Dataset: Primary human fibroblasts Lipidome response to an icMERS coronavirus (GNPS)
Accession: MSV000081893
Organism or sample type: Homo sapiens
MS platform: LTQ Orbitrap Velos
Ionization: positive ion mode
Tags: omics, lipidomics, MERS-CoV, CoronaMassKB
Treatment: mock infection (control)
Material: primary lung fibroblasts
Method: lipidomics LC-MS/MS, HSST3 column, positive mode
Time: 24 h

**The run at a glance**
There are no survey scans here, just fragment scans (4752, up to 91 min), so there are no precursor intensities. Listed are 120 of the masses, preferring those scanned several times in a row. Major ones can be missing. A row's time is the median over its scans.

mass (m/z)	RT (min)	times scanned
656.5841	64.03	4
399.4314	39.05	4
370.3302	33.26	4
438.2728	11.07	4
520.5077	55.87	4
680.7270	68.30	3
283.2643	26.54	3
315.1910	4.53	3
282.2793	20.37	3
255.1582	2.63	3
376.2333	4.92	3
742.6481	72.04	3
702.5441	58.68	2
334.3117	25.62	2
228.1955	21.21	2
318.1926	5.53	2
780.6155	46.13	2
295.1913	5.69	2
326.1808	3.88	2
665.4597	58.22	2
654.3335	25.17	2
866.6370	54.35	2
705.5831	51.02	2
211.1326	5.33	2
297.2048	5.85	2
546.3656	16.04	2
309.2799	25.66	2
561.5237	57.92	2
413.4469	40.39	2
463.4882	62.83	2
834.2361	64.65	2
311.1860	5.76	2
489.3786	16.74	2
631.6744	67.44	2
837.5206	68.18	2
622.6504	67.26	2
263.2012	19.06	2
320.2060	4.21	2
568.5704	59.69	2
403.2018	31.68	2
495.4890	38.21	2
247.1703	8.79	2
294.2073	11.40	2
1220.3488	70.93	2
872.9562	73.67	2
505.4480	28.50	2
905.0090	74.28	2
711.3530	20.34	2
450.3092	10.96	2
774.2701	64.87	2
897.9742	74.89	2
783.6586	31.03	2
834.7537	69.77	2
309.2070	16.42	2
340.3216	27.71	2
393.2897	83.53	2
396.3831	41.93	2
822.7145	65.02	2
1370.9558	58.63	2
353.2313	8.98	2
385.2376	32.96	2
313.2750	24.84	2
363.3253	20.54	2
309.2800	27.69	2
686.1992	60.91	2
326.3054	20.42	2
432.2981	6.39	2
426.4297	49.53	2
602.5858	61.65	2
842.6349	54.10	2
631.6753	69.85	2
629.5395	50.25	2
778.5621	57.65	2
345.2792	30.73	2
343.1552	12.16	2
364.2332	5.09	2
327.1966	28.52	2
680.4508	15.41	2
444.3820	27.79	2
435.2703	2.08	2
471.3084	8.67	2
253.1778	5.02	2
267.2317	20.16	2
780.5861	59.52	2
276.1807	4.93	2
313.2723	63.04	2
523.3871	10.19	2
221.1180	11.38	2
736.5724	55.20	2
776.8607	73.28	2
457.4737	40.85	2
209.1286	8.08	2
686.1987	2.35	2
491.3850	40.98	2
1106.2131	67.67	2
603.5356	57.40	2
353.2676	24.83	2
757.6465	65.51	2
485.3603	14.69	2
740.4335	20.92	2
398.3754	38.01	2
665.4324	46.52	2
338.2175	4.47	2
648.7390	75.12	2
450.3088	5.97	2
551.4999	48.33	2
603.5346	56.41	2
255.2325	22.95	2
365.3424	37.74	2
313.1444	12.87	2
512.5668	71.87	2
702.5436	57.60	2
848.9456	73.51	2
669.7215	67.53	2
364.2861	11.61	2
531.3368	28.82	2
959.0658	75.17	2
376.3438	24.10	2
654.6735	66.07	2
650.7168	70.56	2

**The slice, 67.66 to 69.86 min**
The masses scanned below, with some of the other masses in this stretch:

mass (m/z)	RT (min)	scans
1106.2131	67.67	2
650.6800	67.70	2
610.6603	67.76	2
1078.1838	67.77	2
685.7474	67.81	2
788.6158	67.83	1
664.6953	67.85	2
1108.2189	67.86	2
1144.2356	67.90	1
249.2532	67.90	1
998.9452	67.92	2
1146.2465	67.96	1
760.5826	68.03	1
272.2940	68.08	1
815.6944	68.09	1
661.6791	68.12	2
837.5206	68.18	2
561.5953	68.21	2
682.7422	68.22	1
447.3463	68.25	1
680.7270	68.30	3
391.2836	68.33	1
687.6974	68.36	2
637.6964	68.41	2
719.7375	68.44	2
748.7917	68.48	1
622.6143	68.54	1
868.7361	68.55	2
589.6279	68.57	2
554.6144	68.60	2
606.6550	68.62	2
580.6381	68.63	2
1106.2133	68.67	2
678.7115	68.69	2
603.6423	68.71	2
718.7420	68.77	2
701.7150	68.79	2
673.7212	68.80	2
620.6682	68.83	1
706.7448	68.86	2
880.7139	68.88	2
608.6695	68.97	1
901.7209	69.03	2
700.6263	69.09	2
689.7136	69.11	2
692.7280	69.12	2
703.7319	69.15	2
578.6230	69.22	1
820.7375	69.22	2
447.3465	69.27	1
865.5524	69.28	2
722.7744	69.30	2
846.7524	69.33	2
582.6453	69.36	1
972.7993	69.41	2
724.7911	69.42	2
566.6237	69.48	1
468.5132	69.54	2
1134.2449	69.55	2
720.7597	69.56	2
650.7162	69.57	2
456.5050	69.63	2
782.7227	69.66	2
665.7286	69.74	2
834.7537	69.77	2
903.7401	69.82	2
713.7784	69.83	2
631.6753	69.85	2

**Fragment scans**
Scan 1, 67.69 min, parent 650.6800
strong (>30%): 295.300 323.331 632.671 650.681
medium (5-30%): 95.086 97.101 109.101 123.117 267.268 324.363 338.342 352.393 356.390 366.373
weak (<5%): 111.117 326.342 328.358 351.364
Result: Tentative composition C43H88NO2+.
Assigned peaks:
- m/z 95.086 C7H11+
- m/z 97.101 C7H13+
- m/z 109.101 C8H13+
- m/z 111.117 C8H15+
- m/z 123.117 C9H15+
- m/z 267.268 C18H35O+
- m/z 295.300 C20H39O+
- m/z 323.331 C22H43O+
- m/z 324.363 C22H46N+
- m/z 326.342 C21H44NO+
- m/z 328.358 C21H46NO+
- m/z 338.342 C22H44NO+
- m/z 351.364 C24H47O+
- m/z 352.393 C24H50N+
- m/z 356.390 C23H50NO+
- m/z 366.373 C24H48NO+
- m/z 632.671 C43H86NO+ (loss of H2O)
- m/z 650.681 C43H88NO2+ precursor

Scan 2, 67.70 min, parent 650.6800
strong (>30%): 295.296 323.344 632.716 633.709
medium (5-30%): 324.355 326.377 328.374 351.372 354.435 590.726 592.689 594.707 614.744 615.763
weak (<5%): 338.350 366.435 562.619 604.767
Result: Tentative composition C43H88NO2+. A better scan would help confirm this.

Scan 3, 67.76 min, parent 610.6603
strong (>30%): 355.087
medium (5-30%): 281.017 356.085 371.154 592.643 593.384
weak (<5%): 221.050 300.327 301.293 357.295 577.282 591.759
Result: Likely siloxane background ion. A better scan would help confirm this.

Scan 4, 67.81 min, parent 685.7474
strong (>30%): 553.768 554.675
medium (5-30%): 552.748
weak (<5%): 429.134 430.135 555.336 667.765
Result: Likely inorganic or metal-containing ion. A better scan would help confirm this.

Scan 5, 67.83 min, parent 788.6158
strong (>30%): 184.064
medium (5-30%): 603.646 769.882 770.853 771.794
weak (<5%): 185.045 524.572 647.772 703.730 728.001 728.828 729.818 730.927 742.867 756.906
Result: Tentative composition C44H87NO8P+. Class: Glycerophospholipids.
Assigned peaks:
- m/z 603.646 C42H83O+ (loss of C2H4NO7P)

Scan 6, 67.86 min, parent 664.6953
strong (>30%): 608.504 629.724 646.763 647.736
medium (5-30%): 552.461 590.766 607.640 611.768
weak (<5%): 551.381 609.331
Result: Tentative composition C44H90NO2+. A better scan would help confirm this. Much of the strong signal is not assigned to this ion.

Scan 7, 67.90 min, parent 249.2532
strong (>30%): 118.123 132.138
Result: Small ions: 132.138 C7H18NO+, 118.123 C6H16NO+.

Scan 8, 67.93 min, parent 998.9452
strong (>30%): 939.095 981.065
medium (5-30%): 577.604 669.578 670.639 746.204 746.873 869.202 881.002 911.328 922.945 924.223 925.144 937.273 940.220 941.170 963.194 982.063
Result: Tentative composition C65H124NO5+. A better scan would help confirm this.

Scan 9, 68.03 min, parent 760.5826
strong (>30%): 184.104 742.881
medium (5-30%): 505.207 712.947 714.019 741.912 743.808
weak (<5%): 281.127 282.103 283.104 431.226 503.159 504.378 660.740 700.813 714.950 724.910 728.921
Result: Tentative composition C42H83NO8P+. A better scan would help confirm this. Much of the strong signal is not assigned to this ion.

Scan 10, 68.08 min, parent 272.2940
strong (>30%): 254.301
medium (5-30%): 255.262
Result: Ion formula C17H38NO+; adduct and structure open. A better scan would help confirm this. Much of the strong signal is not assigned to this ion.

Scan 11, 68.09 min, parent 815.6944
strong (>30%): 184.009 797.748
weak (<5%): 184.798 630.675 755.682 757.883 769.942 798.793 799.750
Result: Ion formula C47H96N2O6P+; adduct and structure open. A better scan would help confirm this.

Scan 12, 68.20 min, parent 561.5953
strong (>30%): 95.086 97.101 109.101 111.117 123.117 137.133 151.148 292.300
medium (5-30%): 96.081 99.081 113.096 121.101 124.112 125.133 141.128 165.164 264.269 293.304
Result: Tentative composition C39H77O+. This ion alone may not settle the call.
Assigned peaks:
- m/z 95.086 C7H11+
- m/z 97.101 C7H13+
- m/z 99.081 C6H11O+
- m/z 109.101 C8H13+
- m/z 111.117 C8H15+
- m/z 113.096 C7H13O+
- m/z 121.101 C9H13+
- m/z 123.117 C9H15+
- m/z 125.133 C9H17+
- m/z 137.133 C10H17+
- m/z 141.128 C9H17O+
- m/z 151.148 C11H19+
- m/z 165.164 C12H21+

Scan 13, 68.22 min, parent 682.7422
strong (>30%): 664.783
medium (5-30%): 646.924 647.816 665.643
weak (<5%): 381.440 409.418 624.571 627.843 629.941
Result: Likely inorganic or metal-containing ion. A better scan would help confirm this.

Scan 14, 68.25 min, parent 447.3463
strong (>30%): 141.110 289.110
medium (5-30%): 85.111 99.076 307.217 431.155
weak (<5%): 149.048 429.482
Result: Tentative composition C28H47O4+. A better scan would help confirm this. Much of the strong signal is not assigned to this ion.

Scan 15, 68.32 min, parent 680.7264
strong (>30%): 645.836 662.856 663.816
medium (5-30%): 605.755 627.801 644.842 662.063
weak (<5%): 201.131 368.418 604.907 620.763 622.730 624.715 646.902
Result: Likely inorganic or metal-containing ion. A better scan would help confirm this.

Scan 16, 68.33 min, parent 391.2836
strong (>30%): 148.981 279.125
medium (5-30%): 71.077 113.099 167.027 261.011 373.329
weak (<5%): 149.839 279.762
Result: Tentative composition C24H39O4+. A better scan would help confirm this. Much of the strong signal is not assigned to this ion.

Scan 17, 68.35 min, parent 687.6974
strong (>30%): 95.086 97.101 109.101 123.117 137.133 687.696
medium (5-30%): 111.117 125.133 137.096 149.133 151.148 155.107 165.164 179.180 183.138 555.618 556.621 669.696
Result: Small ions: 151.148 C11H19+, 149.133 C11H17+, 137.133 C10H17+, 125.133 C9H17+, 123.117 C9H15+, 111.117 C8H15+, 109.101 C8H13+, 97.101 C7H13+, 95.086 C7H11+. Tentative formulas, best first: C47H91O2+, score 0.23.

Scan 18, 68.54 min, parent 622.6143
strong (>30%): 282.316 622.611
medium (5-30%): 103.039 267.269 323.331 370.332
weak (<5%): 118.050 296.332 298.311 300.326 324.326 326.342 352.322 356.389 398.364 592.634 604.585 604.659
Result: Tentative composition C40H80NO3+. A better scan would help confirm this.
Assigned peaks:
- m/z 103.039 C4H7O3+
- m/z 118.050 C4H8NO3+
- m/z 267.269 C18H35O+
- m/z 282.316 C19H40N+
- m/z 296.332 C20H42N+
- m/z 298.311 C19H40NO+
- m/z 300.326 C19H42NO+
- m/z 323.331 C22H43O+
- m/z 324.326 C21H42NO+
- m/z 352.322 C22H42NO2+
- m/z 370.332 C22H44NO3+
- m/z 398.364 C24H48NO3+
- m/z 622.611 C40H80NO3+ precursor

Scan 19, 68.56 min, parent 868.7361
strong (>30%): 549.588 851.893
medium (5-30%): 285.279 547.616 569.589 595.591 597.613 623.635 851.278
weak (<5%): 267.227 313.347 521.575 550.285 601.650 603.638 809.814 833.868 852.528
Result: Tentative composition C55H98NO6+. A better scan would help confirm this.
Assigned peaks:
- m/z 285.279 C18H37O2+
- m/z 547.616 C39H79+
- m/z 569.589 C37H77O3+
- m/z 623.635 C41H83O3+

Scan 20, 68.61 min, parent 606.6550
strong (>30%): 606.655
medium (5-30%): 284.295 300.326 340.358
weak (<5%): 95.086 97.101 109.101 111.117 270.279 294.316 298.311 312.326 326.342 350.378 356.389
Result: Tentative composition C41H84NO+.
Chance of each structure for C41H83NO [M+H]+:
- CCCCCCCCCCCCCCCCCCCCCC(=O)NCCCCCCCCCCCCCCCCCCC (in silico) 7%
- CCCCCCCCCCCCCCCCCCCCCCCNC(=O)CCCCCCCCCCCCCCCCC (in silico) 5%
- other 88%
Assigned peaks:
- m/z 97.101 C7H13+
- m/z 284.295 C18H38NO+
- m/z 300.326 C19H42NO+
- m/z 312.326 C20H42NO+
- m/z 326.342 C21H44NO+
- m/z 340.358 C22H46NO+
- m/z 356.389 C23H50NO+
- m/z 606.655 C41H84NO+ precursor

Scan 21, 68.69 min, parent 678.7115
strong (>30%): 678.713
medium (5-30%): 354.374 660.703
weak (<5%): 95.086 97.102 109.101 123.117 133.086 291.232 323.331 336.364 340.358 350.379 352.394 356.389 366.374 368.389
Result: Ion formula C45H92NO2+; adduct and structure open.
Assigned peaks:
- m/z 97.102 C7H13+
- m/z 123.117 C9H15+
- m/z 323.331 C22H43O+
- m/z 336.364 C23H46N+
- m/z 340.358 C22H46NO+
- m/z 350.379 C24H48N+
- m/z 352.394 C24H50N+
- m/z 354.374 C23H48NO+
- m/z 356.389 C23H50NO+
- m/z 366.374 C24H48NO+
- m/z 368.389 C24H50NO+
- m/z 660.703 C45H90NO+ (loss of H2O)
- m/z 678.713 C45H92NO2+ precursor

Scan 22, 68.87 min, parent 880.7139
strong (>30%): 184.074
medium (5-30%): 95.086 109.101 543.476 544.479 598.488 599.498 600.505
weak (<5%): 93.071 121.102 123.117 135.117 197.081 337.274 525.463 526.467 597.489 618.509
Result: [M+H]+ of PC O-44:4, C52H98NO7P (rule-based lipid annotation).
Assigned peaks:
- m/z 95.086 C7H11+
- m/z 109.101 C8H13+
- m/z 123.117 C9H15+
- m/z 135.117 C10H15+
- m/z 184.074 C5H15NO4P+
- m/z 543.476 C36H63O3+
- m/z 597.489 C32H70O7P+

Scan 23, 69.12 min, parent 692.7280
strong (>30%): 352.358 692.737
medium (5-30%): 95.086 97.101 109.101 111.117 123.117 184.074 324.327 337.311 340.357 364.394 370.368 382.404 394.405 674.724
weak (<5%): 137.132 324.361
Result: Small ions: 123.117 C9H15+, 111.117 C8H15+, 109.101 C8H13+, 97.101 C7H13+, 95.086 C7H11+.

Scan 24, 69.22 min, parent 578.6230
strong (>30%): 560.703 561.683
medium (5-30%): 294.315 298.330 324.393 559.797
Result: Likely inorganic or metal-containing ion. A better scan would help confirm this.

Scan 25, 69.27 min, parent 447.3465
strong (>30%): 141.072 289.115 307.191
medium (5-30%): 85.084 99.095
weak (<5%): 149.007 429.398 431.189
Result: Tentative composition C28H47O4+. Much of the strong signal is not assigned to this ion.

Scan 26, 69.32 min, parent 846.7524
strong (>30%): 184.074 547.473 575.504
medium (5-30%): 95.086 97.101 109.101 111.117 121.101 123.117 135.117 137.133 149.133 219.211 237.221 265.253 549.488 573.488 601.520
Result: triacylglycerol; TG 50:3; C53H96O6; [M+NH4]+.
Assigned peaks:
- m/z 95.086 C7H11+
- m/z 97.101 C7H13+
- m/z 109.101 C8H13+
- m/z 111.117 C8H15+
- m/z 121.101 C9H13+
- m/z 123.117 C9H15+
- m/z 135.117 C10H15+
- m/z 137.133 C10H17+
- m/z 149.133 C11H17+
- m/z 219.211 C16H27+
- m/z 237.221 C16H29O+
- m/z 265.253 C18H33O+
- m/z 547.473 C35H63O4+
- m/z 549.488 C35H65O4+
- m/z 573.488 C37H65O4+
- m/z 575.504 C37H67O4+
- m/z 601.520 C39H69O4+

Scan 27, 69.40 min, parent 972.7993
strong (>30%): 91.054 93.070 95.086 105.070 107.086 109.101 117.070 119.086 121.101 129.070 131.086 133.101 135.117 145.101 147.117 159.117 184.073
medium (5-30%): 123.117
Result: TG 60:10, C63H102O6, [M+NH4]+ (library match). Compound class: triacylglycerol.
Assigned peaks:
- m/z 91.054 C7H7+
- m/z 93.070 C7H9+
- m/z 95.086 C7H11+
- m/z 105.070 C8H9+
- m/z 107.086 C8H11+
- m/z 109.101 C8H13+
- m/z 117.070 C9H9+
- m/z 119.086 C9H11+
- m/z 121.101 C9H13+
- m/z 123.117 C9H15+
- m/z 129.070 C10H9+
- m/z 131.086 C10H11+
- m/z 133.101 C10H13+
- m/z 135.117 C10H15+
- m/z 145.101 C11H13+
- m/z 147.117 C11H15+
- m/z 159.117 C12H15+

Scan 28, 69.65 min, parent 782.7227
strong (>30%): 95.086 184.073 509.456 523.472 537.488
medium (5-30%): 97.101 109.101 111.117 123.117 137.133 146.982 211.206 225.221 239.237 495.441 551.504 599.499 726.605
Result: [M+NH4]+ of TG 45:0, C48H92O6 (rule-based lipid annotation).
Assigned peaks:
- m/z 95.086 C7H11+
- m/z 97.101 C7H13+
- m/z 109.101 C8H13+
- m/z 111.117 C8H15+
- m/z 123.117 C9H15+
- m/z 137.133 C10H17+
- m/z 211.206 C14H27O+
- m/z 225.221 C15H29O+
- m/z 239.237 C16H31O+
- m/z 495.441 C31H59O4+
- m/z 509.456 C32H61O4+
- m/z 523.472 C33H63O4+
- m/z 537.488 C34H65O4+
- m/z 551.504 C35H67O4+

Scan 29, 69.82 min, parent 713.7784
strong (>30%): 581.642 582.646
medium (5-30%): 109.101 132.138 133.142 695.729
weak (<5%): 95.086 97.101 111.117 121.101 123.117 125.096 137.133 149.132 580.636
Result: Small ions: 132.138 C7H18NO+, 109.101 C8H13+.

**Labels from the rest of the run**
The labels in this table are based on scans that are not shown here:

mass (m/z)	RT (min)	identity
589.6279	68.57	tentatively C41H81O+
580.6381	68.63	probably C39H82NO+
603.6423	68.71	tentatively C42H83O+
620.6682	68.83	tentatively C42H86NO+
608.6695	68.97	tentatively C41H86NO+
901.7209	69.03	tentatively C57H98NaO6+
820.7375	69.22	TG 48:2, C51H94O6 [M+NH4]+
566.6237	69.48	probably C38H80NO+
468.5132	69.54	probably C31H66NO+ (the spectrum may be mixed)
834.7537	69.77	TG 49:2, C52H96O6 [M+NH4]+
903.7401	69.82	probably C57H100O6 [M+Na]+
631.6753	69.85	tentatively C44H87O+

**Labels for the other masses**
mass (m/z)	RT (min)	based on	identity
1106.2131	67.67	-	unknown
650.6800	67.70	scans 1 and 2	tentatively C43H88NO2+
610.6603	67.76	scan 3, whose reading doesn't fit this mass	unknown
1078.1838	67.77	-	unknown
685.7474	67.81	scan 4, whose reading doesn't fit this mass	unknown
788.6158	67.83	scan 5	tentatively C44H87NO8P+
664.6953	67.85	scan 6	tentatively C44H90NO2+ (the spectrum may be mixed)
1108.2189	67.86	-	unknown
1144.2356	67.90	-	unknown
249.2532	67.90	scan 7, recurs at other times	unknown (perhaps background, or a peak's tail)
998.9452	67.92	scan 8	tentatively C65H124NO5+
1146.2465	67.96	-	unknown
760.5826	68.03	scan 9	tentatively C42H83NO8P+ (the spectrum may be mixed)
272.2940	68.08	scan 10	probably C17H38NO+ (the spectrum may be mixed)
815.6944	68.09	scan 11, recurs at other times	probably C47H96N2O6P+ (perhaps background, or a peak's tail)
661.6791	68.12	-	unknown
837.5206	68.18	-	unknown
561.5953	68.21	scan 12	tentatively C39H77O+
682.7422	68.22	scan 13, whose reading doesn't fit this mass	unknown
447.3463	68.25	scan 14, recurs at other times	tentatively C28H47O4+ (the spectrum may be mixed) (perhaps background, or a peak's tail)
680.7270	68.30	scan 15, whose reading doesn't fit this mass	unknown
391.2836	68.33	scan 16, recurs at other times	tentatively C24H39O4+ (the spectrum may be mixed) (perhaps background, or a peak's tail)
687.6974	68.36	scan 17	unknown
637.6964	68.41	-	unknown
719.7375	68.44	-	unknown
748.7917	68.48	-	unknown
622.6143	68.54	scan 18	tentatively C40H80NO3+
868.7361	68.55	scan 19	tentatively C55H98NO6+
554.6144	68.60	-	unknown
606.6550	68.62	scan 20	tentatively C41H84NO+
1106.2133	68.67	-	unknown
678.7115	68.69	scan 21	C45H92NO2+
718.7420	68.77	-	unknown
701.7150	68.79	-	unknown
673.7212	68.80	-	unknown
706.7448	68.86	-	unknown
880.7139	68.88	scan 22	PC O-44:4, C52H98NO7P [M+H]+
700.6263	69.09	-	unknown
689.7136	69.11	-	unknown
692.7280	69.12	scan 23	unknown
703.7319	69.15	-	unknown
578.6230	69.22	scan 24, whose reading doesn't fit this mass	unknown
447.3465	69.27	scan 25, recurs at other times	tentatively C28H47O4+ (the spectrum may be mixed) (perhaps background, or a peak's tail)
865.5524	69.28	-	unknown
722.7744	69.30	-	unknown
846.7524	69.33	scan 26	TG 50:3, C53H96O6 [M+NH4]+
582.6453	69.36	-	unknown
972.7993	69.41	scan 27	putatively TG 60:10, C63H102O6 [M+NH4]+
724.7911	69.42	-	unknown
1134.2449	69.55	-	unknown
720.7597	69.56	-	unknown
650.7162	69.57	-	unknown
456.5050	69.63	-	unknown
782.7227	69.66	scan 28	TG 45:0, C48H92O6 [M+NH4]+
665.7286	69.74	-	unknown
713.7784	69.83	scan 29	unknown